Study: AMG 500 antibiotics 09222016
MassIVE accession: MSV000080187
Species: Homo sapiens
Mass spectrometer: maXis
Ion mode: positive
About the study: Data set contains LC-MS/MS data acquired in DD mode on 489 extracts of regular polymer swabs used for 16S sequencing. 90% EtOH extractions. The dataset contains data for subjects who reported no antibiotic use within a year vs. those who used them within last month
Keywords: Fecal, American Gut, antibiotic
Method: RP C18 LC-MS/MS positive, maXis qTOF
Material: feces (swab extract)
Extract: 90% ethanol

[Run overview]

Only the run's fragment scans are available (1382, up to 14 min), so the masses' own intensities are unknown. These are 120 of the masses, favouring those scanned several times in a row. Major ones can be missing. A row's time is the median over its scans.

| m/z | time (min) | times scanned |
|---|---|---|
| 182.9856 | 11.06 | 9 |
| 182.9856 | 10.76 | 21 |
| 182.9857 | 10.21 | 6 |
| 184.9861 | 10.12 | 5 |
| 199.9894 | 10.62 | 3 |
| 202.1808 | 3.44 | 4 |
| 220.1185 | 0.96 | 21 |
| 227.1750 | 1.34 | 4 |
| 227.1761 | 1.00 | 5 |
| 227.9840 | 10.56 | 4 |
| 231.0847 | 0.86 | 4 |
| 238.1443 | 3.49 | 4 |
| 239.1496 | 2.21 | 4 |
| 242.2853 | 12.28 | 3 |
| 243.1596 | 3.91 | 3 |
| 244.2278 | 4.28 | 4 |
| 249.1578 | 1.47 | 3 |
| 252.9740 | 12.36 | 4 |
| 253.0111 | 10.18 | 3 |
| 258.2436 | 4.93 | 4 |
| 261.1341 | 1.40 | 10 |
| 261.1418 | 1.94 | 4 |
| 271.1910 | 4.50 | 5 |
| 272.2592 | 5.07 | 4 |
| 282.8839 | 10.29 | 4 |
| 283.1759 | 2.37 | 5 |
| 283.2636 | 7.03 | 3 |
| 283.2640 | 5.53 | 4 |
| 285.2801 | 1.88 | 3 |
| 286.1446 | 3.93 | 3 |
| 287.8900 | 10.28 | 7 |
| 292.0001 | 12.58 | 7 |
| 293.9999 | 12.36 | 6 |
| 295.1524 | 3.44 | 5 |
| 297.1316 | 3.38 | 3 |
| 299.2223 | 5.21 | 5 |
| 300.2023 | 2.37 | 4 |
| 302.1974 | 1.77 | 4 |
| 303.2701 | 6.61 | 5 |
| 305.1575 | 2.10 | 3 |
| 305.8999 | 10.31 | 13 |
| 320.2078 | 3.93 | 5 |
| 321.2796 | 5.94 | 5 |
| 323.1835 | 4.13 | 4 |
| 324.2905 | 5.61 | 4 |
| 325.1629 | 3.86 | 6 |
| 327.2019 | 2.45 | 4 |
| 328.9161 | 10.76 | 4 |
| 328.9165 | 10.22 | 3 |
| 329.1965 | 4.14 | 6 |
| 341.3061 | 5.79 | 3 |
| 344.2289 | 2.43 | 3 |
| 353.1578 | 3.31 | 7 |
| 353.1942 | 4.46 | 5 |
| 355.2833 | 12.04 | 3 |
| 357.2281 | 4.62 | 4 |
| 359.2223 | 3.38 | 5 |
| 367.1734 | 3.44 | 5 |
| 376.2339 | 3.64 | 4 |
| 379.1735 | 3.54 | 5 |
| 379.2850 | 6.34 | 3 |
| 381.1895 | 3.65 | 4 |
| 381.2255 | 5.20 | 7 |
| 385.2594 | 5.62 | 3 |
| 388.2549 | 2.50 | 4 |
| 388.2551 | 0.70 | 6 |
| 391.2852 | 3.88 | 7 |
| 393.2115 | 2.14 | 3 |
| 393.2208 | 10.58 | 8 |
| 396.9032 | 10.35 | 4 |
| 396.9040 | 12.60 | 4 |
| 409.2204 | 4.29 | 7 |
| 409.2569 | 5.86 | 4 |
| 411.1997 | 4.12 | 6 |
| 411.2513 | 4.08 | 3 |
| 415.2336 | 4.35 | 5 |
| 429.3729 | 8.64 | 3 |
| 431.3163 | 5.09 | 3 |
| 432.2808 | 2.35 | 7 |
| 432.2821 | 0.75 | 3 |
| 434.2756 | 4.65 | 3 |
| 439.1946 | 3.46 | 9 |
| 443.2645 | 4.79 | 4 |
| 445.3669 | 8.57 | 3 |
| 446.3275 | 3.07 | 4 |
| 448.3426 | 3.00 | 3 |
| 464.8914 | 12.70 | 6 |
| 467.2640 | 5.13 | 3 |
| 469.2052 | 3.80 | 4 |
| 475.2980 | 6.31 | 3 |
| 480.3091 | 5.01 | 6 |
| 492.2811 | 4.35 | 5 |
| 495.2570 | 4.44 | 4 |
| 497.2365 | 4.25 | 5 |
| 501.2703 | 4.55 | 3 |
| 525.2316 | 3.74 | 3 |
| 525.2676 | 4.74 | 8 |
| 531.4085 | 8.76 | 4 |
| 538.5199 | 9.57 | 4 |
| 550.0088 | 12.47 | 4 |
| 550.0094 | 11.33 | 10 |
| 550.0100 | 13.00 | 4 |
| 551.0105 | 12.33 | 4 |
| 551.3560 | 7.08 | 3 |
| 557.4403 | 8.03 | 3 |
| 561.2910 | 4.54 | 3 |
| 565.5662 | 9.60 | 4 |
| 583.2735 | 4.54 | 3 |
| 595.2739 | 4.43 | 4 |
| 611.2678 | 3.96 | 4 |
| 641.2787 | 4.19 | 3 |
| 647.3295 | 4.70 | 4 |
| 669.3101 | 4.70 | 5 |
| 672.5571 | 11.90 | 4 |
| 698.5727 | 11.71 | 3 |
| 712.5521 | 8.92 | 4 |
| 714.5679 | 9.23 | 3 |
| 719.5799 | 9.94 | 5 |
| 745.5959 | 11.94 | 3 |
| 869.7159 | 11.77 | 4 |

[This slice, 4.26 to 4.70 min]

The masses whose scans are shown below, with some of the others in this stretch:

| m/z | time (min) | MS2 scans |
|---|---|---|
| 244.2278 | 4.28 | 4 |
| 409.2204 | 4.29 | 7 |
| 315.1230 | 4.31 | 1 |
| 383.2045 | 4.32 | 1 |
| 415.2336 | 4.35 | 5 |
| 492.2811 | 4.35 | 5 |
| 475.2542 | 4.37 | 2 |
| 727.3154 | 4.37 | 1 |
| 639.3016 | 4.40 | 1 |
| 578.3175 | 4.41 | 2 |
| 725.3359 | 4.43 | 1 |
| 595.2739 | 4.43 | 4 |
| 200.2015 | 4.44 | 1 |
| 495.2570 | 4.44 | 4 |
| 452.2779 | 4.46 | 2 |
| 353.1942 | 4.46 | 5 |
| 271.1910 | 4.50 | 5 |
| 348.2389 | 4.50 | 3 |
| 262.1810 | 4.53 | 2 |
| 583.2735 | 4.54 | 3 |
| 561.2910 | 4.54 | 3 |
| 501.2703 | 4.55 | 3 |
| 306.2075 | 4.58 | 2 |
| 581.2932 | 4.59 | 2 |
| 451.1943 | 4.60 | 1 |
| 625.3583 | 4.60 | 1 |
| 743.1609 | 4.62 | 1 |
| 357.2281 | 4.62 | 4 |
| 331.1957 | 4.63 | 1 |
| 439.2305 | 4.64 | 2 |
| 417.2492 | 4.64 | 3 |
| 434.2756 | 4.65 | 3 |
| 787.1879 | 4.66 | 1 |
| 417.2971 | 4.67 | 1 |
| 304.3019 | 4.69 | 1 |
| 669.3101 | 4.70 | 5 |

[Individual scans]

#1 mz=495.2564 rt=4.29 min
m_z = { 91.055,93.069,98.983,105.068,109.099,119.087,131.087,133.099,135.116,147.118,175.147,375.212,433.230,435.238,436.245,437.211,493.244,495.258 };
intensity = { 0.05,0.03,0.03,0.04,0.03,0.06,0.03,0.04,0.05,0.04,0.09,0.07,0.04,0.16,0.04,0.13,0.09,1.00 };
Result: Tentative composition C24H40NaO9+.
Peak assignments:
495.258 C24H40NaO9+ (precursor)
436.245 C24H36O7+•
435.238 C24H35O7+
175.147 C13H19+
147.118 C11H15+
135.116 C10H15+
93.069 C7H9+
91.055 C7H7+

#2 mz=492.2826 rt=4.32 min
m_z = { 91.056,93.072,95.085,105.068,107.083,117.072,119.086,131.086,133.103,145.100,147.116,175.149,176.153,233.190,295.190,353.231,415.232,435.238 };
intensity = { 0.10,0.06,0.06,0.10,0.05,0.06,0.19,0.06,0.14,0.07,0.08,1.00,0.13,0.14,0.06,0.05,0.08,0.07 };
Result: Likely formula C23H38O10 ([M+NH4]+, ion C23H42NO10+).
Peak assignments:
415.232 C21H35O8+
295.190 C17H27O4+
233.190 C16H25O+
175.149 C13H19+
147.116 C11H15+
131.086 C10H11+
119.086 C9H11+
95.085 C7H11+

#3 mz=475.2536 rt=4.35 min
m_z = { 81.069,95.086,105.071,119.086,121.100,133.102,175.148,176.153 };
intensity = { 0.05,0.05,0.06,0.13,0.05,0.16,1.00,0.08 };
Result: Comes out with scan 2, and together they fit one molecule, C23H38O10, as [M+NH4]+ there and [M+H]+ here. That would make the ion C23H39O10+.
Peak assignments:
175.148 C13H19+
133.102 C10H13+
121.100 C9H13+
119.086 C9H11+
95.086 C7H11+
81.069 C6H9+

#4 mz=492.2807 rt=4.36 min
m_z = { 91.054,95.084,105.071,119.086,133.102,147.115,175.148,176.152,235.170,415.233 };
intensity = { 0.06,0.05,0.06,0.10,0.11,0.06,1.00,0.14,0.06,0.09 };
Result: Likely formula C23H38O10 ([M+NH4]+, ion C23H42NO10+).
Peak assignments:
415.233 C21H35O8+
175.148 C13H19+
133.102 C10H13+
119.086 C9H11+
91.054 C7H7+
Chance of each structure for C23H38O10 [M+NH4]+:
(4,6,7,9-tetraacetyloxy-5-propyldecan-2-yl) acetate, CCCC(C(CC(C)OC(C)=O)OC(C)=O)C(OC(C)=O)C(CC(C)OC(C)=O)OC(C)=O (0.09)
CCCC(CC(CC(CC(CC(C)OC(C)=O)OC(C)=O)OC(C)=O)OC(C)=O)OC(C)=O (in silico) (0.05)
something else (0.86)

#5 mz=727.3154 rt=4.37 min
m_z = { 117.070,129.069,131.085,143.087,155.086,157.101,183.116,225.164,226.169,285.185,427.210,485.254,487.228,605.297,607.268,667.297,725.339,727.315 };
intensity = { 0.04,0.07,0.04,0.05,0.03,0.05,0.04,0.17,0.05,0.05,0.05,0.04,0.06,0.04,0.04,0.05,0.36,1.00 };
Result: Small ions: 129.069 C10H9+, 117.070 C9H9+.

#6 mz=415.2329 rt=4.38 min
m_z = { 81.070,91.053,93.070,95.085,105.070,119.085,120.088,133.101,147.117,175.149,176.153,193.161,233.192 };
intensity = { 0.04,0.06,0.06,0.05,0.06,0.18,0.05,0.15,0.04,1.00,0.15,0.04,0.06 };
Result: Ion formula C21H35O8+; adduct and structure open. This scan alone may not settle the call.

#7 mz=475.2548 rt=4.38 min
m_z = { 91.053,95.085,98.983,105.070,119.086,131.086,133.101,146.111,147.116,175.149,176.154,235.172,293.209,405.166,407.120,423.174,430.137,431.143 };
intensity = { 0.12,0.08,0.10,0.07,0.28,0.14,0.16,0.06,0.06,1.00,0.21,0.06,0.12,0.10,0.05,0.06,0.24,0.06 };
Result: Appears at about the same time as scan 2, and together they fit one molecule, C23H38O10, as [M+NH4]+ there and [M+H]+ here. The ion is then C23H39O10+.
Peak assignments:
175.149 C13H19+
147.116 C11H15+
133.101 C10H13+
131.086 C10H11+
119.086 C9H11+
105.070 C8H9+
95.085 C7H11+

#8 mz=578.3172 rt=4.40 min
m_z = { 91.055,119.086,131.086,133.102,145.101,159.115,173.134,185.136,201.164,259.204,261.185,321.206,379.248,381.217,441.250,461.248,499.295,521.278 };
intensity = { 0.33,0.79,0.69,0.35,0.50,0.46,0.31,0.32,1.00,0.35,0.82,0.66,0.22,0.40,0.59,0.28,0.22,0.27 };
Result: Tentative composition C27H48NO12+.
Peak assignments:
441.250 C26H35NO5+•
379.248 C22H35O5+
321.206 C19H29O4+
261.185 C17H25O2+
201.164 C15H21+
145.101 C11H13+
133.102 C10H13+
131.086 C10H11+
119.086 C9H11+
91.055 C7H7+

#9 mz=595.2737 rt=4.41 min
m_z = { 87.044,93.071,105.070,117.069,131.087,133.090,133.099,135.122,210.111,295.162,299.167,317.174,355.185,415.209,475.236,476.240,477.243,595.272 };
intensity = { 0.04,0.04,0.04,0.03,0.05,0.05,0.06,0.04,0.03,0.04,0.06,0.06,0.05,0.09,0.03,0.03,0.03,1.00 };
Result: Tentative composition C28H44NaO12+. This scan alone may not settle the call.

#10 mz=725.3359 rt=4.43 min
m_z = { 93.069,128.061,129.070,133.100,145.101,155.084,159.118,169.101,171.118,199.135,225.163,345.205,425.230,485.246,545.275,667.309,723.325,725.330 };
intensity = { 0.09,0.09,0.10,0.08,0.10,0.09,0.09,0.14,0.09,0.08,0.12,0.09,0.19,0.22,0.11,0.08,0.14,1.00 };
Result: Small ions: 169.101 C13H13+, 145.101 C11H13+, 129.070 C10H9+.

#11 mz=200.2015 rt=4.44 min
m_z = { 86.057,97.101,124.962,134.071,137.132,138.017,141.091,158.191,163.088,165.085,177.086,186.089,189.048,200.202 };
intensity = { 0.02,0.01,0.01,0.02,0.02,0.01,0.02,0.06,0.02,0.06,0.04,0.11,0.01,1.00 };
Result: Ion formula C12H26NO+; adduct and structure open. This scan alone may not settle the call.

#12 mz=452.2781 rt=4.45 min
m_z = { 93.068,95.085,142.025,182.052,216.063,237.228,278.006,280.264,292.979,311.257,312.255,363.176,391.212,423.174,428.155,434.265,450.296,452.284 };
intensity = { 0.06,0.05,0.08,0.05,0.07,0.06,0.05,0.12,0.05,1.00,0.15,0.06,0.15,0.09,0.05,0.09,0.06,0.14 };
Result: Level 3: LPE 16:1 | C21H42NO7P | [M+H]+.
Peak assignments:
311.257 C19H35O3+
280.264 C18H34NO+
216.063 C5H15NO6P+
95.085 C7H11+

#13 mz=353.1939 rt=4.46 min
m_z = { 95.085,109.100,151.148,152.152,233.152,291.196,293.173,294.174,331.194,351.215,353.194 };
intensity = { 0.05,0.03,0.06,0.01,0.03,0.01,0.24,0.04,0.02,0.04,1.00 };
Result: Tentative composition C17H30NaO6+. This scan alone may not settle the call.
Peak assignments:
353.194 C17H30NaO6+ (precursor)
293.173 C15H26NaO4+
233.152 C13H22NaO2+
151.148 C11H19+
109.100 C8H13+
95.085 C7H11+

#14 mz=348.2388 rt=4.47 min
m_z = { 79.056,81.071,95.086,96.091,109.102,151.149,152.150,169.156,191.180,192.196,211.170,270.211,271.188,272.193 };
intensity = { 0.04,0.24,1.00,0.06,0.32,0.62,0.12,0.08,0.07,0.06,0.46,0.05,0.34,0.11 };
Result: Tentative composition C17H34NO6+. This scan alone may not settle the call.
Peak assignments:
211.170 C13H23O2+
191.180 C14H23+
151.149 C11H19+
109.102 C8H13+
95.086 C7H11+
81.071 C6H9+

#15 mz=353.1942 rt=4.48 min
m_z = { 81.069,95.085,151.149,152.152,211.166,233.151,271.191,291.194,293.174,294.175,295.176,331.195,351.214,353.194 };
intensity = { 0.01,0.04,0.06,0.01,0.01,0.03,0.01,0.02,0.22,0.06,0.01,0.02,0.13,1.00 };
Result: Likely formula C17H30O6 ([M+Na]+, ion C17H30NaO6+).
Peak assignments:
353.194 C17H30NaO6+ (precursor)
293.174 C17H25O4+
291.194 C16H28NaO3+
271.191 C15H27O4+
233.151 C13H22NaO2+
211.166 C11H24NaO2+
151.149 C11H19+
95.085 C7H11+
81.069 C6H9+
Chance of each structure for C17H30O6 [M+Na]+:
(3,7-diacetyloxy-2,8-dimethylnonan-5-yl) acetate, CC(=O)OC(CC(OC(C)=O)C(C)C)CC(OC(C)=O)C(C)C (0.11)
2,2-bis(acetyloxymethyl)nonyl acetate, CCCCCCCC(COC(C)=O)(COC(C)=O)COC(C)=O (0.11)
something else (0.78)

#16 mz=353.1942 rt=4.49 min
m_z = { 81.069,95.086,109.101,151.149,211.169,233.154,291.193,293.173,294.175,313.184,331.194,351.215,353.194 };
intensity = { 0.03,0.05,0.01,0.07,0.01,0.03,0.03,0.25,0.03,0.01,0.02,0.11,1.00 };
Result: Likely formula C17H30O6 ([M+Na]+, ion C17H30NaO6+).
Peak assignments:
353.194 C17H30NaO6+ (precursor)
293.173 C15H26NaO4+
291.193 C16H28NaO3+
233.154 C15H21O2+
211.169 C13H23O2+
151.149 C11H19+
109.101 C8H13+
95.086 C7H11+
81.069 C6H9+
Chance of each structure for C17H30O6 [M+Na]+:
(3,7-diacetyloxy-2,8-dimethylnonan-5-yl) acetate, CC(=O)OC(CC(OC(C)=O)C(C)C)CC(OC(C)=O)C(C)C (0.11)
2,2-bis(acetyloxymethyl)nonyl acetate, CCCCCCCC(COC(C)=O)(COC(C)=O)COC(C)=O (0.11)
something else (0.78)

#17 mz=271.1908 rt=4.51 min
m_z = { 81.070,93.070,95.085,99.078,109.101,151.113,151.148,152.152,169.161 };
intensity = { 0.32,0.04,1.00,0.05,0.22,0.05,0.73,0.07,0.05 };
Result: Likely formula C15H26O4 ([M+H]+, ion C15H27O4+).
Peak assignments:
151.148 C11H19+
151.113 C10H15O+
109.101 C8H13+
95.085 C7H11+
93.070 C7H9+
81.070 C6H9+

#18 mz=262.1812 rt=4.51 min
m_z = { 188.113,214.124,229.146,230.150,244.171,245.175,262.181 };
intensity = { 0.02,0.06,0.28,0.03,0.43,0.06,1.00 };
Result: Tentative composition C16H24NO2+. This scan alone may not settle the call.

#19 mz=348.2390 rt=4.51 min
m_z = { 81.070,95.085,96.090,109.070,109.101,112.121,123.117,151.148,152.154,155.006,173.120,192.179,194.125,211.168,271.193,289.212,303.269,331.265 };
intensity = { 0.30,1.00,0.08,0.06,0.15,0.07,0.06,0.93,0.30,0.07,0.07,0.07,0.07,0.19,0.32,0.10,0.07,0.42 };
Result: Appears at about the same time as scan 15, and together they fit one molecule, C17H30O6, as [M+Na]+ there and [M+NH4]+ here. That would make the ion C17H34NO6+.
Peak assignments:
151.148 C11H19+
123.117 C9H15+
109.101 C8H13+
95.085 C7H11+
81.070 C6H9+

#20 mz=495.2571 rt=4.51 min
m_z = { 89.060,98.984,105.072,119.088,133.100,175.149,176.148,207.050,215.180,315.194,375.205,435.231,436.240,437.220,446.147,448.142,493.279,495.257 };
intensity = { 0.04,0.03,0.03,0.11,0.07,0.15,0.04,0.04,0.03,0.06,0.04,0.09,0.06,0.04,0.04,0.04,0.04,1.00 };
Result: Tentative composition C24H40NaO9+.

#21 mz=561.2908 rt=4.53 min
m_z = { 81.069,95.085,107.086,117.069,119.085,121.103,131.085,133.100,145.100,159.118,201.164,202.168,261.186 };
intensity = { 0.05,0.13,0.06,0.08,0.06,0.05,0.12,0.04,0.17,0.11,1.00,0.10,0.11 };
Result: Small ions: 131.085 C10H11+, 117.069 C9H9+, 107.086 C8H11+, 95.085 C7H11+, 81.069 C6H9+.

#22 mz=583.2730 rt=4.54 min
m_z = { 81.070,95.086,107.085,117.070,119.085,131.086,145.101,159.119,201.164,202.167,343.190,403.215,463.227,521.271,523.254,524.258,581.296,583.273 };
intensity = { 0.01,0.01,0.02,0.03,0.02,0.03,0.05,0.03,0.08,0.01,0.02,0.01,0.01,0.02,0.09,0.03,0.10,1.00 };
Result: Tentative composition C27H44NaO12+. This scan alone may not settle the call.
Peak assignments:
583.273 C27H44NaO12+ (precursor)
523.254 C27H39O10+
521.271 C26H42NaO9+
201.164 C15H21+
145.101 C11H13+
131.086 C10H11+
119.085 C9H11+
117.070 C9H9+
107.085 C8H11+
95.086 C7H11+
81.070 C6H9+

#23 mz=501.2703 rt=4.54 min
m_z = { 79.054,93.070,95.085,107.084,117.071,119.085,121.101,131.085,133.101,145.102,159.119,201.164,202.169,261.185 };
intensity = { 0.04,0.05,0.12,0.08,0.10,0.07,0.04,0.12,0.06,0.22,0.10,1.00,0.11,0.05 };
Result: Tentative composition C25H41O10+.
Peak assignments:
261.185 C17H25O2+
201.164 C15H21+
145.102 C11H13+
133.101 C10H13+
131.085 C10H11+
121.101 C9H13+
119.085 C9H11+
95.085 C7H11+
93.070 C7H9+
79.054 C6H7+

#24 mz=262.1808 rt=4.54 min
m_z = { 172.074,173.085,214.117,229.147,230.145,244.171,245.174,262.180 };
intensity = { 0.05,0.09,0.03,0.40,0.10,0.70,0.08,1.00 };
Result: Tentative composition C16H24NO2+. This scan alone may not settle the call.

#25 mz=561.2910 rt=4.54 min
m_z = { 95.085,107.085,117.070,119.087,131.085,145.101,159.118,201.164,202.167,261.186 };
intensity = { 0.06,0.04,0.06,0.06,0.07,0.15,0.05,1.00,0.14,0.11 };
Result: Small ions: 145.101 C11H13+, 131.085 C10H11+, 117.070 C9H9+, 95.085 C7H11+.

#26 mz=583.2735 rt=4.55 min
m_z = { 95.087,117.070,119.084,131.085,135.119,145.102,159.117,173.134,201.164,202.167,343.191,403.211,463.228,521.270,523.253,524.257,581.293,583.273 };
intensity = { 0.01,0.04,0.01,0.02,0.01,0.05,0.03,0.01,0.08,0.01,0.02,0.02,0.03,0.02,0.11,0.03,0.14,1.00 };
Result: Small ions: 117.070 C9H9+.

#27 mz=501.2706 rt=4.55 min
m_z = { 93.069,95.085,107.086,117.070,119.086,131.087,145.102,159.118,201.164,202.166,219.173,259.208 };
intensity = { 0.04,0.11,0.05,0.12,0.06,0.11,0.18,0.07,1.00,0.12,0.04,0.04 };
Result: Tentative composition C25H41O10+.
Peak assignments:
219.173 C15H23O+
201.164 C15H21+
159.118 C12H15+
145.102 C11H13+
119.086 C9H11+
117.070 C9H9+
107.086 C8H11+
95.085 C7H11+

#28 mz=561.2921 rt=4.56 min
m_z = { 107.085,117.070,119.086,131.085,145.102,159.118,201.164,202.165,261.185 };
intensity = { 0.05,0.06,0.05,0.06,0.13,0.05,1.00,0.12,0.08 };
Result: Small ions: 131.085 C10H11+, 119.086 C9H11+, 117.070 C9H9+.

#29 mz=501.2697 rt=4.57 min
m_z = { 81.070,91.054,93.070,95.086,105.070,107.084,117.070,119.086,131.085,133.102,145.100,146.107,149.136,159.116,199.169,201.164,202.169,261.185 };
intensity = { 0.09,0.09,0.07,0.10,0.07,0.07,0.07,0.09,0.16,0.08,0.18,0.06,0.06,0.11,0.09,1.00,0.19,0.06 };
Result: Likely formula C25H40O10 ([M+H]+, ion C25H41O10+).
Peak assignments:
261.185 C17H25O2+
201.164 C15H21+
199.169 C12H23O2+
145.100 C11H13+
133.102 C10H13+
131.085 C10H11+
119.086 C9H11+
117.070 C9H9+
105.070 C8H9+
95.086 C7H11+
93.070 C7H9+
91.054 C7H7+
81.070 C6H9+

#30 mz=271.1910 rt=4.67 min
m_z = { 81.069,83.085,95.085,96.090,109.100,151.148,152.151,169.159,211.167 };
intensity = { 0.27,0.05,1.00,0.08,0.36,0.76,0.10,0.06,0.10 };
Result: Tentative composition C15H27O4+. This scan alone may not settle the call.
Peak assignments:
169.159 C11H21O+
151.148 C11H19+
109.100 C8H13+
95.085 C7H11+
83.085 C6H11+
81.069 C6H9+

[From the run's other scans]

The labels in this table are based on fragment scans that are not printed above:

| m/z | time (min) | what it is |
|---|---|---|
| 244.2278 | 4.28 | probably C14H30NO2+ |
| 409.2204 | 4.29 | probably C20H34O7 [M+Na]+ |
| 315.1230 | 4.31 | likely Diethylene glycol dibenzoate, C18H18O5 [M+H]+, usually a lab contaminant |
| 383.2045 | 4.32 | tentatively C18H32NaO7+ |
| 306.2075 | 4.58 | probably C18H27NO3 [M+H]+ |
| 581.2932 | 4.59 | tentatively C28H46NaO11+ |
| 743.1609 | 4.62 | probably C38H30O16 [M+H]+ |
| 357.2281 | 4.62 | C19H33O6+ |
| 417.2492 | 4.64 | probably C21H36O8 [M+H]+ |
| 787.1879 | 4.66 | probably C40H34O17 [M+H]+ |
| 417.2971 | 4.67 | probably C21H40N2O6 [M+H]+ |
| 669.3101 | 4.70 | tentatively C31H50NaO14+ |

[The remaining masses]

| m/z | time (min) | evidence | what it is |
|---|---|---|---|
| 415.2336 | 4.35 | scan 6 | probably C21H35O8+ |
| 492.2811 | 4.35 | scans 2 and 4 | probably C23H38O10 [M+NH4]+ |
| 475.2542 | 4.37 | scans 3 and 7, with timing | probably [M+H]+ of the molecule that gives 492.2811 (C23H38O10) |
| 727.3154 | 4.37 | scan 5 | unknown |
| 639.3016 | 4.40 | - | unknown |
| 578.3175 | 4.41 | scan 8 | tentatively C27H48NO12+ |
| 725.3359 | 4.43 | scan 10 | unknown |
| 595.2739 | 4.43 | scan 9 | tentatively C28H44NaO12+ |
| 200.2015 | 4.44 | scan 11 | probably C12H26NO+ |
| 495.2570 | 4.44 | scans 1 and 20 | tentatively C24H40NaO9+ |
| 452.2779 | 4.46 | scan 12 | LPE 16:1, C21H42NO7P [M+H]+ |
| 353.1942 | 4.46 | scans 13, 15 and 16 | probably C17H30O6 [M+Na]+ |
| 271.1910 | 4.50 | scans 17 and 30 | probably C15H26O4 [M+H]+ |
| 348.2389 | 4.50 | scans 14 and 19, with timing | probably [M+NH4]+ of the molecule that gives 353.1942 (C17H30O6) |
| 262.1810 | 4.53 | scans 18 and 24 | tentatively C16H24NO2+ |
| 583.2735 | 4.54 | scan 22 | tentatively C27H44NaO12+ |
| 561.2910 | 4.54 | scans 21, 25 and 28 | unknown |
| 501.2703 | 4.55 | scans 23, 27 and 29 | probably C25H40O10 [M+H]+ |
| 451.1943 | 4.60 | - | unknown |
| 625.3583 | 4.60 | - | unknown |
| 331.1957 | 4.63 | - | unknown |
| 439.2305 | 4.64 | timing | probably [M+Na]+ of the molecule that gives 417.2492 (C21H36O8) |
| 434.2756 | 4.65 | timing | probably [M+NH4]+ of the molecule that gives 417.2492 (C21H36O8) |
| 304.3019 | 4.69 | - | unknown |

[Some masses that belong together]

- At 4.35 min, 2 masses probably come from one molecule, C23H38O10: 492.2811 [M+NH4]+ and 475.2542 [M+H]+.
- At 4.46 min, 2 masses probably come from one molecule, C17H30O6: 353.1942 [M+Na]+ and 348.2389 [M+NH4]+.
- At 4.64 min, 3 masses probably come from one molecule, C21H36O8: 417.2492 [M+H]+, 439.2305 [M+Na]+ and 434.2756 [M+NH4]+.